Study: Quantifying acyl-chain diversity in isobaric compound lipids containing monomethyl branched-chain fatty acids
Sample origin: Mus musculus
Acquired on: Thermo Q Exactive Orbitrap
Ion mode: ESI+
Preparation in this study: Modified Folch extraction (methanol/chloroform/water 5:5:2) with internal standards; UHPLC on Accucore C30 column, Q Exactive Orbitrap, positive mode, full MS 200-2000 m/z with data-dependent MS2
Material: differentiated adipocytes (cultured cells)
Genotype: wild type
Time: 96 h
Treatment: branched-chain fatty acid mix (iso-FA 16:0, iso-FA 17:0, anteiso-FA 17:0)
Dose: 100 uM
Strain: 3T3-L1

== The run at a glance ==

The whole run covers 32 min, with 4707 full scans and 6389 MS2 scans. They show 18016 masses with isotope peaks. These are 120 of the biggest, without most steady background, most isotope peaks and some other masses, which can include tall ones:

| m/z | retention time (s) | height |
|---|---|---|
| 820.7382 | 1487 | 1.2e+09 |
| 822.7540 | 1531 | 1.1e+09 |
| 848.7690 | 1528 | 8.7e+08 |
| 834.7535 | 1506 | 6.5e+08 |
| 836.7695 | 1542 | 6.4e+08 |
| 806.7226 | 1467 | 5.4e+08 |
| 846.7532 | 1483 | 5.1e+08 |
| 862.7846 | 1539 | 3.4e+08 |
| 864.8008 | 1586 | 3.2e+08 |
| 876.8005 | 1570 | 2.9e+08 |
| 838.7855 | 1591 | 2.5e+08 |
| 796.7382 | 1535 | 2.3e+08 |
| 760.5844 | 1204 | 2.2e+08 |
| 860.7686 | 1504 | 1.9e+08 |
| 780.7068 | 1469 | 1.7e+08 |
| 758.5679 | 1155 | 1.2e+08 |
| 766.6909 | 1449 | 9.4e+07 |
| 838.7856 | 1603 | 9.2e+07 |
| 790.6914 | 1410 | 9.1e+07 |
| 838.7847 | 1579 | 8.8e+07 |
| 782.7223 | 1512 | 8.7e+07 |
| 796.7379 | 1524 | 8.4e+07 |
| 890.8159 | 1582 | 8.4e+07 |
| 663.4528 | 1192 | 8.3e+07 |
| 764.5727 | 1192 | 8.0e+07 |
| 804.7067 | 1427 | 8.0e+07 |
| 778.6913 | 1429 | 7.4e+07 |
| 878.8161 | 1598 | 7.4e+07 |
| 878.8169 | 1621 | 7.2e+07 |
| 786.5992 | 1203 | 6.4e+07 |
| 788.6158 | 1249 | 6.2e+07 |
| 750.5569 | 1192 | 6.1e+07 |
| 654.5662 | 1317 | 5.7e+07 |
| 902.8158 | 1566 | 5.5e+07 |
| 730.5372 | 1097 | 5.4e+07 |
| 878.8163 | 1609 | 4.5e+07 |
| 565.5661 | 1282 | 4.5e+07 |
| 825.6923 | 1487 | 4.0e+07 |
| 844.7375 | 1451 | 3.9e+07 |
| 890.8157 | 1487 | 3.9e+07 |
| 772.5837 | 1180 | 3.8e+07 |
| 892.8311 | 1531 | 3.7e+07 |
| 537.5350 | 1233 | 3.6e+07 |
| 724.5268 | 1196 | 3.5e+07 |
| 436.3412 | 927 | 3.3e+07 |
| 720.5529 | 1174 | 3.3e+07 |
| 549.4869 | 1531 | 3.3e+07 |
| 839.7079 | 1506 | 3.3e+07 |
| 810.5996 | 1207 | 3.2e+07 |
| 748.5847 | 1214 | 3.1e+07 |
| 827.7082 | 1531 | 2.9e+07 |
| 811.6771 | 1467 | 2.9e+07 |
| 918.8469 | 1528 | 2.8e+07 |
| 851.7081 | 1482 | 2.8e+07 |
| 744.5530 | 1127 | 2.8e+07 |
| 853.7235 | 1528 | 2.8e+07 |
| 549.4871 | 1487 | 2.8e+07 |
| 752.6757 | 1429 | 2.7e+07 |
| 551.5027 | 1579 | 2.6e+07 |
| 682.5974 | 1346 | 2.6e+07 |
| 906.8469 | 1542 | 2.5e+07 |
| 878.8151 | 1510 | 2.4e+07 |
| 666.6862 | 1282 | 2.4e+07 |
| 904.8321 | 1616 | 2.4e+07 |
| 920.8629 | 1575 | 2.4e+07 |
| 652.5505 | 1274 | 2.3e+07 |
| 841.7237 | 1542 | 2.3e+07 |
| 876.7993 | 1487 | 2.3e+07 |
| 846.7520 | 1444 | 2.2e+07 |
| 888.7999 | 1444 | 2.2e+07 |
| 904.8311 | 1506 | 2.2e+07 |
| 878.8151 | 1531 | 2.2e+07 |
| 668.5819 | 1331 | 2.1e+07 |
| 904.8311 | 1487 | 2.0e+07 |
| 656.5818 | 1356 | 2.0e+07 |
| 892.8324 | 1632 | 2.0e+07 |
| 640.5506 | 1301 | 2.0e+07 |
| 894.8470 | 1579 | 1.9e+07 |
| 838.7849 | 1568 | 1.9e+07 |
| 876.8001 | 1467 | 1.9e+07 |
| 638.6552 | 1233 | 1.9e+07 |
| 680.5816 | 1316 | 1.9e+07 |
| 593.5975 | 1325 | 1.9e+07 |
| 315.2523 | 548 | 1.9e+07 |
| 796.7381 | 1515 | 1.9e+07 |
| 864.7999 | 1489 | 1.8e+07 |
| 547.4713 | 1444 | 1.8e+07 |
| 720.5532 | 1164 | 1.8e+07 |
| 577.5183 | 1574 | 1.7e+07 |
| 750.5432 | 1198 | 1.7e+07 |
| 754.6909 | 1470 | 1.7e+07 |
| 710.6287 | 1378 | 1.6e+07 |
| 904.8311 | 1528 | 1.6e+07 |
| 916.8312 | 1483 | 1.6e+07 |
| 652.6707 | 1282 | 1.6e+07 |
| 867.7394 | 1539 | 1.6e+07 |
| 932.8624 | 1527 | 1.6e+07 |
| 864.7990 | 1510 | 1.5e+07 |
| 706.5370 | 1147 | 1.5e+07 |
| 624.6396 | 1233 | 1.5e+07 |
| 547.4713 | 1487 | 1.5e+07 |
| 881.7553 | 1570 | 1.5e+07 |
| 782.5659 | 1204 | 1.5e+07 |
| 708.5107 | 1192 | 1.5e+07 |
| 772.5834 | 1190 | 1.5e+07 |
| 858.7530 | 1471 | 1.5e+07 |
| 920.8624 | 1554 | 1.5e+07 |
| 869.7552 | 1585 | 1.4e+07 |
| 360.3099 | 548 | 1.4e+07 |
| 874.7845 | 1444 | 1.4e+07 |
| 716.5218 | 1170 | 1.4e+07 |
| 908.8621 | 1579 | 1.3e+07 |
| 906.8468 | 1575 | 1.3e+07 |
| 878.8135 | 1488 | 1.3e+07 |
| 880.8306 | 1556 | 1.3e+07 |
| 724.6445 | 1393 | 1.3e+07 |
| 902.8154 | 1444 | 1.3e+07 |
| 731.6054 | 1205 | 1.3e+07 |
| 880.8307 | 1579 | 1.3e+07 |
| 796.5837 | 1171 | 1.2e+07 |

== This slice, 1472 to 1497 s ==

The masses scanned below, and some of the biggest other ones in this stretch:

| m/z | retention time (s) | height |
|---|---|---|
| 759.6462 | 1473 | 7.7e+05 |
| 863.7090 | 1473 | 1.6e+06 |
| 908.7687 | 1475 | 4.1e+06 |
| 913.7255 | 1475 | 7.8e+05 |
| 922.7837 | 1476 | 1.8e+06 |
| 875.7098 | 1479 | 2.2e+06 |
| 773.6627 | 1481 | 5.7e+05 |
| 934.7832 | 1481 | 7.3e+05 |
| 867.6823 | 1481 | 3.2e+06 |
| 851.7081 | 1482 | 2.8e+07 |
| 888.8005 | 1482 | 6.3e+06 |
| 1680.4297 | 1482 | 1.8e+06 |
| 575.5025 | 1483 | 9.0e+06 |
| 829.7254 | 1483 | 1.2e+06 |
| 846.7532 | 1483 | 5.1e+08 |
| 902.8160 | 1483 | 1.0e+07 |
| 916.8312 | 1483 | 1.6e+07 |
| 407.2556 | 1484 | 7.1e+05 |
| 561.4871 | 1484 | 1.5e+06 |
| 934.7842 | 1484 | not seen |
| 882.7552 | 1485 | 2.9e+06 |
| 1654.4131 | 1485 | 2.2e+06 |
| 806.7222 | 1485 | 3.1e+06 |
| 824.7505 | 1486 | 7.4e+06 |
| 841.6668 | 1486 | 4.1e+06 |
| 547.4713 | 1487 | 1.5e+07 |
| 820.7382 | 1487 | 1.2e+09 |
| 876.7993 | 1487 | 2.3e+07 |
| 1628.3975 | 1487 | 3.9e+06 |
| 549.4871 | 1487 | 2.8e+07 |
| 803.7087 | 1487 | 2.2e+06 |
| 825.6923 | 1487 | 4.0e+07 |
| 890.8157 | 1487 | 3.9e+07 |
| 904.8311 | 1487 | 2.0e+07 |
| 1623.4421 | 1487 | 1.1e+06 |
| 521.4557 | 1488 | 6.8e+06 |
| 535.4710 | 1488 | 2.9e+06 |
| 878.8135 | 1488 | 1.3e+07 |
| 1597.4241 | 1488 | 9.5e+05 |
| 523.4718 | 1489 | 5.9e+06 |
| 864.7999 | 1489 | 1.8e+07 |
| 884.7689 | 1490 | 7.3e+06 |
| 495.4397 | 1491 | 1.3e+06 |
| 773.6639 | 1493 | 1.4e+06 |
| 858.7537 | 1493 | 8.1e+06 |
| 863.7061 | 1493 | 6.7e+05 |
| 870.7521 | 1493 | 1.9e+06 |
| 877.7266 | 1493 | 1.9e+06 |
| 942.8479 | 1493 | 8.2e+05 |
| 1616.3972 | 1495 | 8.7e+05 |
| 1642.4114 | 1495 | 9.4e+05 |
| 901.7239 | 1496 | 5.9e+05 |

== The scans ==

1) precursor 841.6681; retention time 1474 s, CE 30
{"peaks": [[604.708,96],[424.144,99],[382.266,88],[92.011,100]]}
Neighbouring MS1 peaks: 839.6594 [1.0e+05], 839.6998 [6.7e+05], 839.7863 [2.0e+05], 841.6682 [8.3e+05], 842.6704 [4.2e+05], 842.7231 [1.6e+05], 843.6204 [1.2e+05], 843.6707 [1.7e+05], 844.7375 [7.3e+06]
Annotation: Composition C51H94KO6+; not identified further. This ion alone may not settle the call.

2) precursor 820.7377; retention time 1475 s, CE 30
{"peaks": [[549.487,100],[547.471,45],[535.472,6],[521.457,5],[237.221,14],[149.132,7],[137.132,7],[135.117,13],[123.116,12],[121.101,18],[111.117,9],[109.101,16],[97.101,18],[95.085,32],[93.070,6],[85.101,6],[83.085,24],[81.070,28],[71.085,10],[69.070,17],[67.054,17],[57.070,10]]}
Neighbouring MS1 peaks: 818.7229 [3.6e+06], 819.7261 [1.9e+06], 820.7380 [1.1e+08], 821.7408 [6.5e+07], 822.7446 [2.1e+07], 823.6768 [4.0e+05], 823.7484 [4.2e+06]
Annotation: Appears at about the same time as scan 1, and the two masses fit one molecule, C51H94O6, as [M+K]+ there and [M+NH4]+ here. [M+NH4]+ of TG 48:2, C51H94O6 (rule-based lipid annotation). Sum composition; the individual chains are not resolved.
Assigned peaks: 549.487: C35H65O4+; 547.471: C35H63O4+; 535.472: C34H63O4+; 521.457: C33H61O4+; 237.221: C16H29O+; 149.132: C11H17+; 137.132: C10H17+; 135.117: C10H15+; 123.116: C9H15+; 121.101: C9H13+; 111.117: C8H15+; 109.101: C8H13+; 97.101: C7H13+; 95.085: C7H11+; 93.070: C7H9+; 85.101: C6H13+; 83.085: C6H11+; 81.070: C6H9+; 71.085: C5H11+; 69.070: C5H9+; 67.054: C5H7+; 57.070: C4H9+

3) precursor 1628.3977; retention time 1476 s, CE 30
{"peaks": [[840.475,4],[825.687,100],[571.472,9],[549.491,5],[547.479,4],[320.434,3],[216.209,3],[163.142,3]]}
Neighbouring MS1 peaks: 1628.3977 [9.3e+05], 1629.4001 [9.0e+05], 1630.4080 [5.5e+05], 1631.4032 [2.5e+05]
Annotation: Comes out with scan 2, and together they fit one molecule, C51H94O6, as [M+NH4]+ there and [2M+Na]+ here. The ion is then C102H188NaO12+.

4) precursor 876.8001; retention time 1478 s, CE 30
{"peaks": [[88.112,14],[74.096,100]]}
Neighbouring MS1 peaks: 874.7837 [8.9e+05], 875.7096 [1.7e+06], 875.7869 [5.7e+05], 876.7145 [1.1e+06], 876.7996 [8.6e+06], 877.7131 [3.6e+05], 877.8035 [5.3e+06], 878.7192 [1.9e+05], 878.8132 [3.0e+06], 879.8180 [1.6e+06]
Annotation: Ion formula probably C55H106NO6+. (p = 0.78)

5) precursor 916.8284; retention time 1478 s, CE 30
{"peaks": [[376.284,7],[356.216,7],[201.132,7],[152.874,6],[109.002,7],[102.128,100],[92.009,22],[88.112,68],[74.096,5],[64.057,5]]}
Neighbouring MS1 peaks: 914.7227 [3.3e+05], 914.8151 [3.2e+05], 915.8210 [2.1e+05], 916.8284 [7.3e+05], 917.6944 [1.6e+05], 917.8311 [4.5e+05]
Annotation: Composition C58H110NO6+; not identified further. (p = 0.91).
Assigned peaks: 376.284: C23H38NO3+

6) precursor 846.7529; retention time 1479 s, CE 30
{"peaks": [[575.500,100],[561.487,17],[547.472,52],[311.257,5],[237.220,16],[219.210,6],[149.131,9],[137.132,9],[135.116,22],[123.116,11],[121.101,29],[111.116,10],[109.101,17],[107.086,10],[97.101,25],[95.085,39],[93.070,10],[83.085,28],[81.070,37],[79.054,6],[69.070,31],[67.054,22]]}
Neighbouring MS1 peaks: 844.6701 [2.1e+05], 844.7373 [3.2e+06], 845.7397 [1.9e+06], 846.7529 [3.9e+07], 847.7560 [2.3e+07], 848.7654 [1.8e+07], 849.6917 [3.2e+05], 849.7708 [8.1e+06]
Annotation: Level 3: TG 50:3 | C53H96O6 | [M+NH4]+.
Assigned peaks: 561.487: C36H65O4+; 547.472: C35H63O4+; 311.257: C19H35O3+; 237.220: C16H29O+; 219.210: C16H27+; 149.131: C11H17+; 137.132: C10H17+; 135.116: C10H15+; 123.116: C9H15+; 121.101: C9H13+; 111.116: C8H15+; 109.101: C8H13+; 107.086: C8H11+; 97.101: C7H13+; 95.085: C7H11+; 93.070: C7H9+; 83.085: C6H11+; 81.070: C6H9+; 79.054: C6H7+; 69.070: C5H9+; 67.054: C5H7+

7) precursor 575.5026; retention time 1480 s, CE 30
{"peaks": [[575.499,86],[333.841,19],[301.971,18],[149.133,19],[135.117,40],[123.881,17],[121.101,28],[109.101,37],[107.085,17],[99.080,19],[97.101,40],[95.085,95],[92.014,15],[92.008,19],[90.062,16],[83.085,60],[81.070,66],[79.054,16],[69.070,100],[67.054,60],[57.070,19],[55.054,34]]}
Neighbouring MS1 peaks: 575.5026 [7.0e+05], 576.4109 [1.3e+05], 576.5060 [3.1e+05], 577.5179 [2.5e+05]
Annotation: Composition C37H67O4+; not identified further. (p = 0.99).
Assigned peaks: 575.499: C37H67O4+ (precursor); 149.133: C11H17+; 135.117: C10H15+; 121.101: C9H13+; 109.101: C8H13+; 107.085: C8H11+; 99.080: C6H11O+; 97.101: C7H13+; 95.085: C7H11+; 83.085: C6H11+; 81.070: C6H9+; 79.054: C6H7+; 69.070: C5H9+; 67.054: C5H7+; 57.070: C4H9+; 55.054: C4H7+

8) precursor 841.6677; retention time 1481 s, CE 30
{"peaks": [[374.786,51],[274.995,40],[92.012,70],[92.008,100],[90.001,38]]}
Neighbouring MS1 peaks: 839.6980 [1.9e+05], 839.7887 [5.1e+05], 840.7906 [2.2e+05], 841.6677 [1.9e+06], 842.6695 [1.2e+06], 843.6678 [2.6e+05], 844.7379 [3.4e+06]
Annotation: Appears at about the same time as scan 2, and the two masses fit one molecule, C51H94O6, as [M+NH4]+ there and [M+K]+ here. That would make the ion C51H94KO6+.

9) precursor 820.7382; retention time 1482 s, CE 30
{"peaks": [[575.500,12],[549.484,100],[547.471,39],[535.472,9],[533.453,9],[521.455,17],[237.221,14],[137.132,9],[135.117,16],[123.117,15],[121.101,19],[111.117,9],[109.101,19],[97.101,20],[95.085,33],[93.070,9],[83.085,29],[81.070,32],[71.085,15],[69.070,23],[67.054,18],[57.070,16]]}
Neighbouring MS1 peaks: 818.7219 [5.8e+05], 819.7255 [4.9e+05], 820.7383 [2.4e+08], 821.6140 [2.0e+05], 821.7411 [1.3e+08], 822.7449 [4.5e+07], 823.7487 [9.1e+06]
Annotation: Comes out with scan 1, and together they fit one molecule, C51H94O6, as [M+K]+ there and [M+NH4]+ here. triacylglycerol; TG 48:2; C51H94O6; [M+NH4]+. Only the total of carbons and double bonds is known.
Assigned peaks: 547.471: C35H63O4+; 535.472: C34H63O4+; 521.455: C33H61O4+; 237.221: C16H29O+; 137.132: C10H17+; 135.117: C10H15+; 123.117: C9H15+; 121.101: C9H13+; 111.117: C8H15+; 109.101: C8H13+; 97.101: C7H13+; 95.085: C7H11+; 93.070: C7H9+; 83.085: C6H11+; 81.070: C6H9+; 71.085: C5H11+; 69.070: C5H9+; 67.054: C5H7+; 57.070: C4H9+

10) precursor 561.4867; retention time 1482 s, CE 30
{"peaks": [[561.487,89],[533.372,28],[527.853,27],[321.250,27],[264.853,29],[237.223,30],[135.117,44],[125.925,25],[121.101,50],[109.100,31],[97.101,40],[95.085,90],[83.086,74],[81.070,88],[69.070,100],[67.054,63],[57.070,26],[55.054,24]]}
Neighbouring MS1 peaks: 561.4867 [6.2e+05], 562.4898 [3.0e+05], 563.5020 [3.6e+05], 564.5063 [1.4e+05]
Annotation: Elutes with scan 6, whose fragments include this mass, so it may be a piece broken off in the ion source. Going by this scan only: Composition C36H65O4+; not identified further. (p = 0.99).
Assigned peaks: 561.487: C36H65O4+ (precursor); 135.117: C10H15+; 121.101: C9H13+; 109.100: C8H13+; 97.101: C7H13+; 95.085: C7H11+; 83.086: C6H11+; 81.070: C6H9+; 69.070: C5H9+; 67.054: C5H7+; 57.070: C4H9+; 55.054: C4H7+

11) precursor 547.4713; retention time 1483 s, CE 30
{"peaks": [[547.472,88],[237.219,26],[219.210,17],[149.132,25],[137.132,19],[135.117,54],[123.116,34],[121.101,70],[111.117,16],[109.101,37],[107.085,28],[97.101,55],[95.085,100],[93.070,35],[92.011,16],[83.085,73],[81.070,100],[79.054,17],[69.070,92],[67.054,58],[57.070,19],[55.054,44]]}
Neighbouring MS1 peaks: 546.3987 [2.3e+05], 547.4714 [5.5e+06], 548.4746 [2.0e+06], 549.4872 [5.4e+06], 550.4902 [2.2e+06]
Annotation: Appears at about the same time as scan 2, whose fragments include this mass, so it may be a piece broken off in the ion source. From this scan alone: Composition C35H63O4+; not identified further. (p = 0.99). Likely class: Glycerolipids.
Assigned peaks: 547.472: C35H63O4+ (precursor); 219.210: C16H27+; 149.132: C11H17+; 137.132: C10H17+; 135.117: C10H15+; 123.116: C9H15+; 121.101: C9H13+; 111.117: C8H15+; 109.101: C8H13+; 107.085: C8H11+; 97.101: C7H13+; 95.085: C7H11+; 93.070: C7H9+; 83.085: C6H11+; 81.070: C6H9+; 79.054: C6H7+; 69.070: C5H9+; 67.054: C5H7+; 57.070: C4H9+; 55.054: C4H7+

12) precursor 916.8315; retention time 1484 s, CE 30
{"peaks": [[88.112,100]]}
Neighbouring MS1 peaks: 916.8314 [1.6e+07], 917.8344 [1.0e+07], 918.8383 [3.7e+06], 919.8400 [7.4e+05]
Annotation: Ion formula probably C58H110NO6+. This scan alone may not settle the call. (p = 0.82)

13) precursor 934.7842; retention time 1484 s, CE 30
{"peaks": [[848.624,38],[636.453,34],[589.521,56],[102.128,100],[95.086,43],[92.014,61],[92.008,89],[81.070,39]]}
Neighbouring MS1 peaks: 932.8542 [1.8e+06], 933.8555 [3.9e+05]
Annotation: Ion formula probably C60H104NO6+. (p = 0.85). Likely class: Glycerolipids.
Assigned peaks: 589.521: C41H67NO+•; 95.086: C7H11+; 81.070: C6H9+

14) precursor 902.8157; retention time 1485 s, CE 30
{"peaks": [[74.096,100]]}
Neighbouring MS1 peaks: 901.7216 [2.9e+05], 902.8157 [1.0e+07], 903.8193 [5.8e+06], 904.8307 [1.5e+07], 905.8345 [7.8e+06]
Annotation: Composition C57H108NO6+; not identified further. (p = 0.98) Likely class: Glycerolipids.

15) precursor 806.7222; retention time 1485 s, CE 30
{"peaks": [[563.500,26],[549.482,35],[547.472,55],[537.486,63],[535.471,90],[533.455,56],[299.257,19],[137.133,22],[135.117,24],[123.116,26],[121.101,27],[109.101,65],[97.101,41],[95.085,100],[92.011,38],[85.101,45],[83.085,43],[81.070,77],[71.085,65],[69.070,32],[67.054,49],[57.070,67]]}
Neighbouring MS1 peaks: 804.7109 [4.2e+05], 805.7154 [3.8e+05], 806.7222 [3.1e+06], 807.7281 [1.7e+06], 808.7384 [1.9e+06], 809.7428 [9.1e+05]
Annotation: Level 3: TG 47:2 | C50H92O6 | [M+NH4]+. Only the total of carbons and double bonds is known.
Assigned peaks: 563.500: C36H67O4+; 547.472: C35H63O4+; 537.486: C34H65O4+; 535.471: C34H63O4+; 533.455: C34H61O4+; 299.257: C18H35O3+; 137.133: C10H17+; 135.117: C10H15+; 123.116: C9H15+; 121.101: C9H13+; 109.101: C8H13+; 97.101: C7H13+; 95.085: C7H11+; 85.101: C6H13+; 83.085: C6H11+; 81.070: C6H9+; 71.085: C5H11+; 69.070: C5H9+; 67.054: C5H7+; 57.070: C4H9+

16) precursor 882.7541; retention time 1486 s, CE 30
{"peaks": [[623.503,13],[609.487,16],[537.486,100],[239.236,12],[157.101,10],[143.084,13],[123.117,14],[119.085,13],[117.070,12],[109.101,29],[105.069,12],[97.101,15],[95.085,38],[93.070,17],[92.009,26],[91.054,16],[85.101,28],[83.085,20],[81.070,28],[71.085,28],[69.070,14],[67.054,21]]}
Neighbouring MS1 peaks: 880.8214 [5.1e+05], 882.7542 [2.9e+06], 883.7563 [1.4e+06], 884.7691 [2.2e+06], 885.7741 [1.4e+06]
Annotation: Ion formula probably C56H100NO6+.
Assigned peaks: 623.503: C41H67O4+; 609.487: C40H65O4+; 537.486: C34H65O4+; 239.236: C16H31O+; 157.101: C12H13+; 143.084: C11H11+; 123.117: C9H15+; 119.085: C9H11+; 117.070: C9H9+; 109.101: C8H13+; 105.069: C8H9+; 97.101: C7H13+; 95.085: C7H11+; 93.070: C7H9+; 91.054: C7H7+; 85.101: C6H13+; 83.085: C6H11+; 81.070: C6H9+; 71.085: C5H11+; 69.070: C5H9+; 67.054: C5H7+

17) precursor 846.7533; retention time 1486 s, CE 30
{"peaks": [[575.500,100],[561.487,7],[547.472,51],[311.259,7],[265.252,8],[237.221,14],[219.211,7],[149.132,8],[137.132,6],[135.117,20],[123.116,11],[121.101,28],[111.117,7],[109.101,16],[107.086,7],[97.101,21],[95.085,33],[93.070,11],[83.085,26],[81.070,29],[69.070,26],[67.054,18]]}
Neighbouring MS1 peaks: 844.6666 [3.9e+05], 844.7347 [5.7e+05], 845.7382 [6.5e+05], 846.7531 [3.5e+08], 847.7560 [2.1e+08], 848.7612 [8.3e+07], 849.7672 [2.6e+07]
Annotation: triacylglycerol; TG 50:3; C53H96O6; [M+NH4]+. Sum composition; the individual chains are not resolved.
Assigned peaks: 561.487: C36H65O4+; 547.472: C35H63O4+; 265.252: C18H33O+; 237.221: C16H29O+; 219.211: C16H27+; 149.132: C11H17+; 137.132: C10H17+; 135.117: C10H15+; 123.116: C9H15+; 121.101: C9H13+; 111.117: C8H15+; 109.101: C8H13+; 107.086: C8H11+; 97.101: C7H13+; 95.085: C7H11+; 93.070: C7H9+; 83.085: C6H11+; 81.070: C6H9+; 69.070: C5H9+; 67.054: C5H7+

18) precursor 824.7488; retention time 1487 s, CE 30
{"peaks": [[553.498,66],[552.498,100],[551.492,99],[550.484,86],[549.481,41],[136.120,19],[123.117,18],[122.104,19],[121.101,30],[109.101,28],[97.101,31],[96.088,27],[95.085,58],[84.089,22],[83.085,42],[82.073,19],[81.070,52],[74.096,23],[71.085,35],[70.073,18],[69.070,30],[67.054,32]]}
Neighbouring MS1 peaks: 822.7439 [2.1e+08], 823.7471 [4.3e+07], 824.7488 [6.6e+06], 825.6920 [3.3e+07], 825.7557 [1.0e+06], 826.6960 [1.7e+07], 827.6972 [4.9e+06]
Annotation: Low-mass fragments fit 123.117 C9H15+, 121.101 C9H13+, 109.101 C8H13+, 97.101 C7H13+, 95.085 C7H11+, 83.085 C6H11+, 81.070 C6H9+, 74.096 C4H12N+, 71.085 C5H11+, 69.070 C5H9+, 67.054 C5H7+.

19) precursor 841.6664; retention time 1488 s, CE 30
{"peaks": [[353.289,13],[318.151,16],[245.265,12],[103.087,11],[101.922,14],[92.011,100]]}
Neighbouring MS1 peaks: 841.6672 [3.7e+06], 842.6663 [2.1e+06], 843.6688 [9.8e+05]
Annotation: This mass peaks at the same time as that of scan 2, and together they fit one molecule, C51H94O6, as [M+NH4]+ there and [M+K]+ here. So this ion is probably C51H94KO6+.

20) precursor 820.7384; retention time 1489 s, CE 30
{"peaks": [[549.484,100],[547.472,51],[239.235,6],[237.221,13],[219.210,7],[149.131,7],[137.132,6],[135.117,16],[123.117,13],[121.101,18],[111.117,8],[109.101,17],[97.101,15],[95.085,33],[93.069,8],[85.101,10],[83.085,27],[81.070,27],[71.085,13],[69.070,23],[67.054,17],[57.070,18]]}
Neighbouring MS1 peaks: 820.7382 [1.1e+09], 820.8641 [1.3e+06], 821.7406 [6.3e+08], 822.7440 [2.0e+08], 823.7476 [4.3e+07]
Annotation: This mass peaks at the same time as that of scan 1, and together they fit one molecule, C51H94O6, as [M+K]+ there and [M+NH4]+ here. triacylglycerol; TG 48:2; C51H94O6; [M+NH4]+.
Assigned peaks: 547.472: C35H63O4+; 237.221: C16H29O+; 219.210: C16H27+; 149.131: C11H17+; 137.132: C10H17+; 135.117: C10H15+; 123.117: C9H15+; 121.101: C9H13+; 111.117: C8H15+; 109.101: C8H13+; 97.101: C7H13+; 95.085: C7H11+; 93.069: C7H9+; 85.101: C6H13+; 83.085: C6H11+; 81.070: C6H9+; 71.085: C5H11+; 69.070: C5H9+; 67.054: C5H7+; 57.070: C4H9+

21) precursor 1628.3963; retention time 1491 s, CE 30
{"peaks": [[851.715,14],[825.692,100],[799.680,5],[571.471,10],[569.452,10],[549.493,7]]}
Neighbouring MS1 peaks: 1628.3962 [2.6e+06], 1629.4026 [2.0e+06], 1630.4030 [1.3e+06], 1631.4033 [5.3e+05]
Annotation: This mass peaks at the same time as that of scan 2, and the two masses fit one molecule, C51H94O6, as [M+NH4]+ there and [2M+Na]+ here. That would make the ion C102H188NaO12+.

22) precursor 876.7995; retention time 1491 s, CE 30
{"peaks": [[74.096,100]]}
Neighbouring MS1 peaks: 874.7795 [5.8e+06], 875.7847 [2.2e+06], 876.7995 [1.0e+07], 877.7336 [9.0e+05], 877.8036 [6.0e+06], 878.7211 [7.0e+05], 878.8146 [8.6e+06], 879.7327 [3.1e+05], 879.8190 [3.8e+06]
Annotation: Ion formula probably C55H106NO6+. This scan alone may not settle the call. (p = 0.76)

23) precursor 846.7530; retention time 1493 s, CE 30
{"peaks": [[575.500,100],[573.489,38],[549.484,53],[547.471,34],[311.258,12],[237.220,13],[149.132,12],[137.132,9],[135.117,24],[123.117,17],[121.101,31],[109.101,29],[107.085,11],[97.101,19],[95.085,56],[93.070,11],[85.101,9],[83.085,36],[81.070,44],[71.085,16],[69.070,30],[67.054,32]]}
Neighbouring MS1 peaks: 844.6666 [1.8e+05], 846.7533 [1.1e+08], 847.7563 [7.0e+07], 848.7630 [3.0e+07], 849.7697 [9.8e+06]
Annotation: Lipid: TG 50:3 (C53H96O6, [M+NH4]+).
Assigned peaks: 547.471: C35H63O4+; 237.220: C16H29O+; 149.132: C11H17+; 137.132: C10H17+; 135.117: C10H15+; 123.117: C9H15+; 121.101: C9H13+; 109.101: C8H13+; 107.085: C8H11+; 97.101: C7H13+; 95.085: C7H11+; 93.070: C7H9+; 85.101: C6H13+; 83.085: C6H11+; 81.070: C6H9+; 71.085: C5H11+; 69.070: C5H9+; 67.054: C5H7+

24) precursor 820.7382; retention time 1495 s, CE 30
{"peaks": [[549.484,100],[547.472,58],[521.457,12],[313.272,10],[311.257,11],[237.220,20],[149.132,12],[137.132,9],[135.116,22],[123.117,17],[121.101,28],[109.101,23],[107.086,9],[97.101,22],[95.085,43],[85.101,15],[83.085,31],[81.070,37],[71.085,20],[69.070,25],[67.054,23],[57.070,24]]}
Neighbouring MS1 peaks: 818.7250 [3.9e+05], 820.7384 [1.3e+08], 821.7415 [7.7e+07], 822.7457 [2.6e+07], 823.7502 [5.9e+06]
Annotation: This mass peaks at the same time as that of scan 1, and the two masses fit one molecule, C51H94O6, as [M+K]+ there and [M+NH4]+ here. Lipid: TG 48:2 (C51H94O6, [M+NH4]+). Sum composition; the individual chains are not resolved.
Assigned peaks: 547.472: C35H63O4+; 521.457: C33H61O4+; 313.272: C19H37O3+; 311.257: C19H35O3+; 237.220: C16H29O+; 149.132: C11H17+; 137.132: C10H17+; 135.116: C10H15+; 123.117: C9H15+; 121.101: C9H13+; 109.101: C8H13+; 107.086: C8H11+; 97.101: C7H13+; 95.085: C7H11+; 85.101: C6H13+; 83.085: C6H11+; 81.070: C6H9+; 71.085: C5H11+; 69.070: C5H9+; 67.054: C5H7+; 57.070: C4H9+

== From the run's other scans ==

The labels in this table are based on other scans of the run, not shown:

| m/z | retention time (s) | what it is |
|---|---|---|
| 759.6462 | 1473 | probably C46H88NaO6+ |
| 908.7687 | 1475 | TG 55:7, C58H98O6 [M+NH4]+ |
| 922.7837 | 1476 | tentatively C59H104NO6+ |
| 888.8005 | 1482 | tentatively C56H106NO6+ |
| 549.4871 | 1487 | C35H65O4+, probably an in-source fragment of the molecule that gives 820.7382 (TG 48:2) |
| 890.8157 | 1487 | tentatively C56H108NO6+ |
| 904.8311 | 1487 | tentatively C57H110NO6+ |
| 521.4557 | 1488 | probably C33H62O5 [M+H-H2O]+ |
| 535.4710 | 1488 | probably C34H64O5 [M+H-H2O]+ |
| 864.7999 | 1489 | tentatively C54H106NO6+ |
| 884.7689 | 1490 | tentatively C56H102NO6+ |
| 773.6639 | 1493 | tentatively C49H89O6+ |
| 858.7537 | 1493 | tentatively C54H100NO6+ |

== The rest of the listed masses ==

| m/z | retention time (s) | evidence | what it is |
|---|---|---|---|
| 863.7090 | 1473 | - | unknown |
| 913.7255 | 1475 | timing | probably [M+Na]+ of the molecule that gives 908.7687 (TG 55:7) |
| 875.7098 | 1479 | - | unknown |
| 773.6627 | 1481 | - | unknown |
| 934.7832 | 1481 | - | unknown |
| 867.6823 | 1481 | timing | probably [M+K]+ of the molecule that gives 846.7532 (TG 50:3) |
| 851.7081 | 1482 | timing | probably [M+Na]+ of the molecule that gives 846.7532 (TG 50:3) |
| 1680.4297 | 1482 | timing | probably [2M+Na]+ of the molecule that gives 846.7532 (TG 50:3) |
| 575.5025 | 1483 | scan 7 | C37H67O4+ |
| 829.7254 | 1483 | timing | probably [M+H]+ of the molecule that gives 846.7532 (TG 50:3) |
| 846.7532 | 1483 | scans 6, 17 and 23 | TG 50:3, C53H96O6 [M+NH4]+ |
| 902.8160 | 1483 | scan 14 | C57H108NO6+ |
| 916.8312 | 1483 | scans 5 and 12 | C58H110NO6+ |
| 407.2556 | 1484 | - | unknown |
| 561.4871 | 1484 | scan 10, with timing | C36H65O4+, probably an in-source fragment of the molecule that gives 846.7532 (TG 50:3) |
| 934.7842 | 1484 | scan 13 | tentatively C60H104NO6+ (not in the survey scan, so doubtful) |
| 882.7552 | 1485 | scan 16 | tentatively C56H100NO6+ |
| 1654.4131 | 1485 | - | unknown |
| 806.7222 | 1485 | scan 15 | TG 47:2, C50H92O6 [M+NH4]+ |
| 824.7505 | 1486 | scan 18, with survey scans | probably an isotope peak of 820.7382 |
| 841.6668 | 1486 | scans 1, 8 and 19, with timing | probably [M+K]+ of the molecule that gives 820.7382 (TG 48:2) |
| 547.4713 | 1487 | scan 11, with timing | C35H63O4+, probably an in-source fragment of the molecule that gives 820.7382 (TG 48:2) |
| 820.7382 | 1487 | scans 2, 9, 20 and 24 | TG 48:2, C51H94O6 [M+NH4]+ |
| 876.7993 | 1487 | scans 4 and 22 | tentatively C55H106NO6+ |
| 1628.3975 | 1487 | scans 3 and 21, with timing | probably [2M+Na]+ of the molecule that gives 820.7382 (TG 48:2) |
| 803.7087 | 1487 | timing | probably [M+H]+ of the molecule that gives 820.7382 (TG 48:2) |
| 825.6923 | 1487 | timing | probably [M+Na]+ of the molecule that gives 820.7382 (TG 48:2) |
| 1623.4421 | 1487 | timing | probably [2M+NH4]+ of the molecule that gives 820.7382 (TG 48:2) |
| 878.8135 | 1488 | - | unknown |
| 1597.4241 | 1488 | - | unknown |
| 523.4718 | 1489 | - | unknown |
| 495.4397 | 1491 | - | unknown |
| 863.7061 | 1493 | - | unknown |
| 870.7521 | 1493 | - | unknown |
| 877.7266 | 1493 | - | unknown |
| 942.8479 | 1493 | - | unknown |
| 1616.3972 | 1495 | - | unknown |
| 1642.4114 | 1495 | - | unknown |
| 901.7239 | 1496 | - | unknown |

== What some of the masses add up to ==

- At 1475 s, 2 masses probably come from one molecule, TG 55:7 (C58H98O6): 908.7687 [M+NH4]+ and 913.7255 [M+Na]+.
- At 1483 s, 6 masses probably come from one molecule, TG 50:3 (C53H96O6): 846.7532 [M+NH4]+, 829.7254 [M+H]+, 851.7081 [M+Na]+, 867.6823 [M+K]+, 1680.4297 [2M+Na]+ and 561.4871 fragment.
- At 1487 s, 8 masses probably come from one molecule, TG 48:2 (C51H94O6): 820.7382 [M+NH4]+, 803.7087 [M+H]+, 825.6923 [M+Na]+, 841.6668 [M+K]+, 1628.3975 [2M+Na]+, 1623.4421 [2M+NH4]+, 547.4713 fragment and 549.4871 fragment.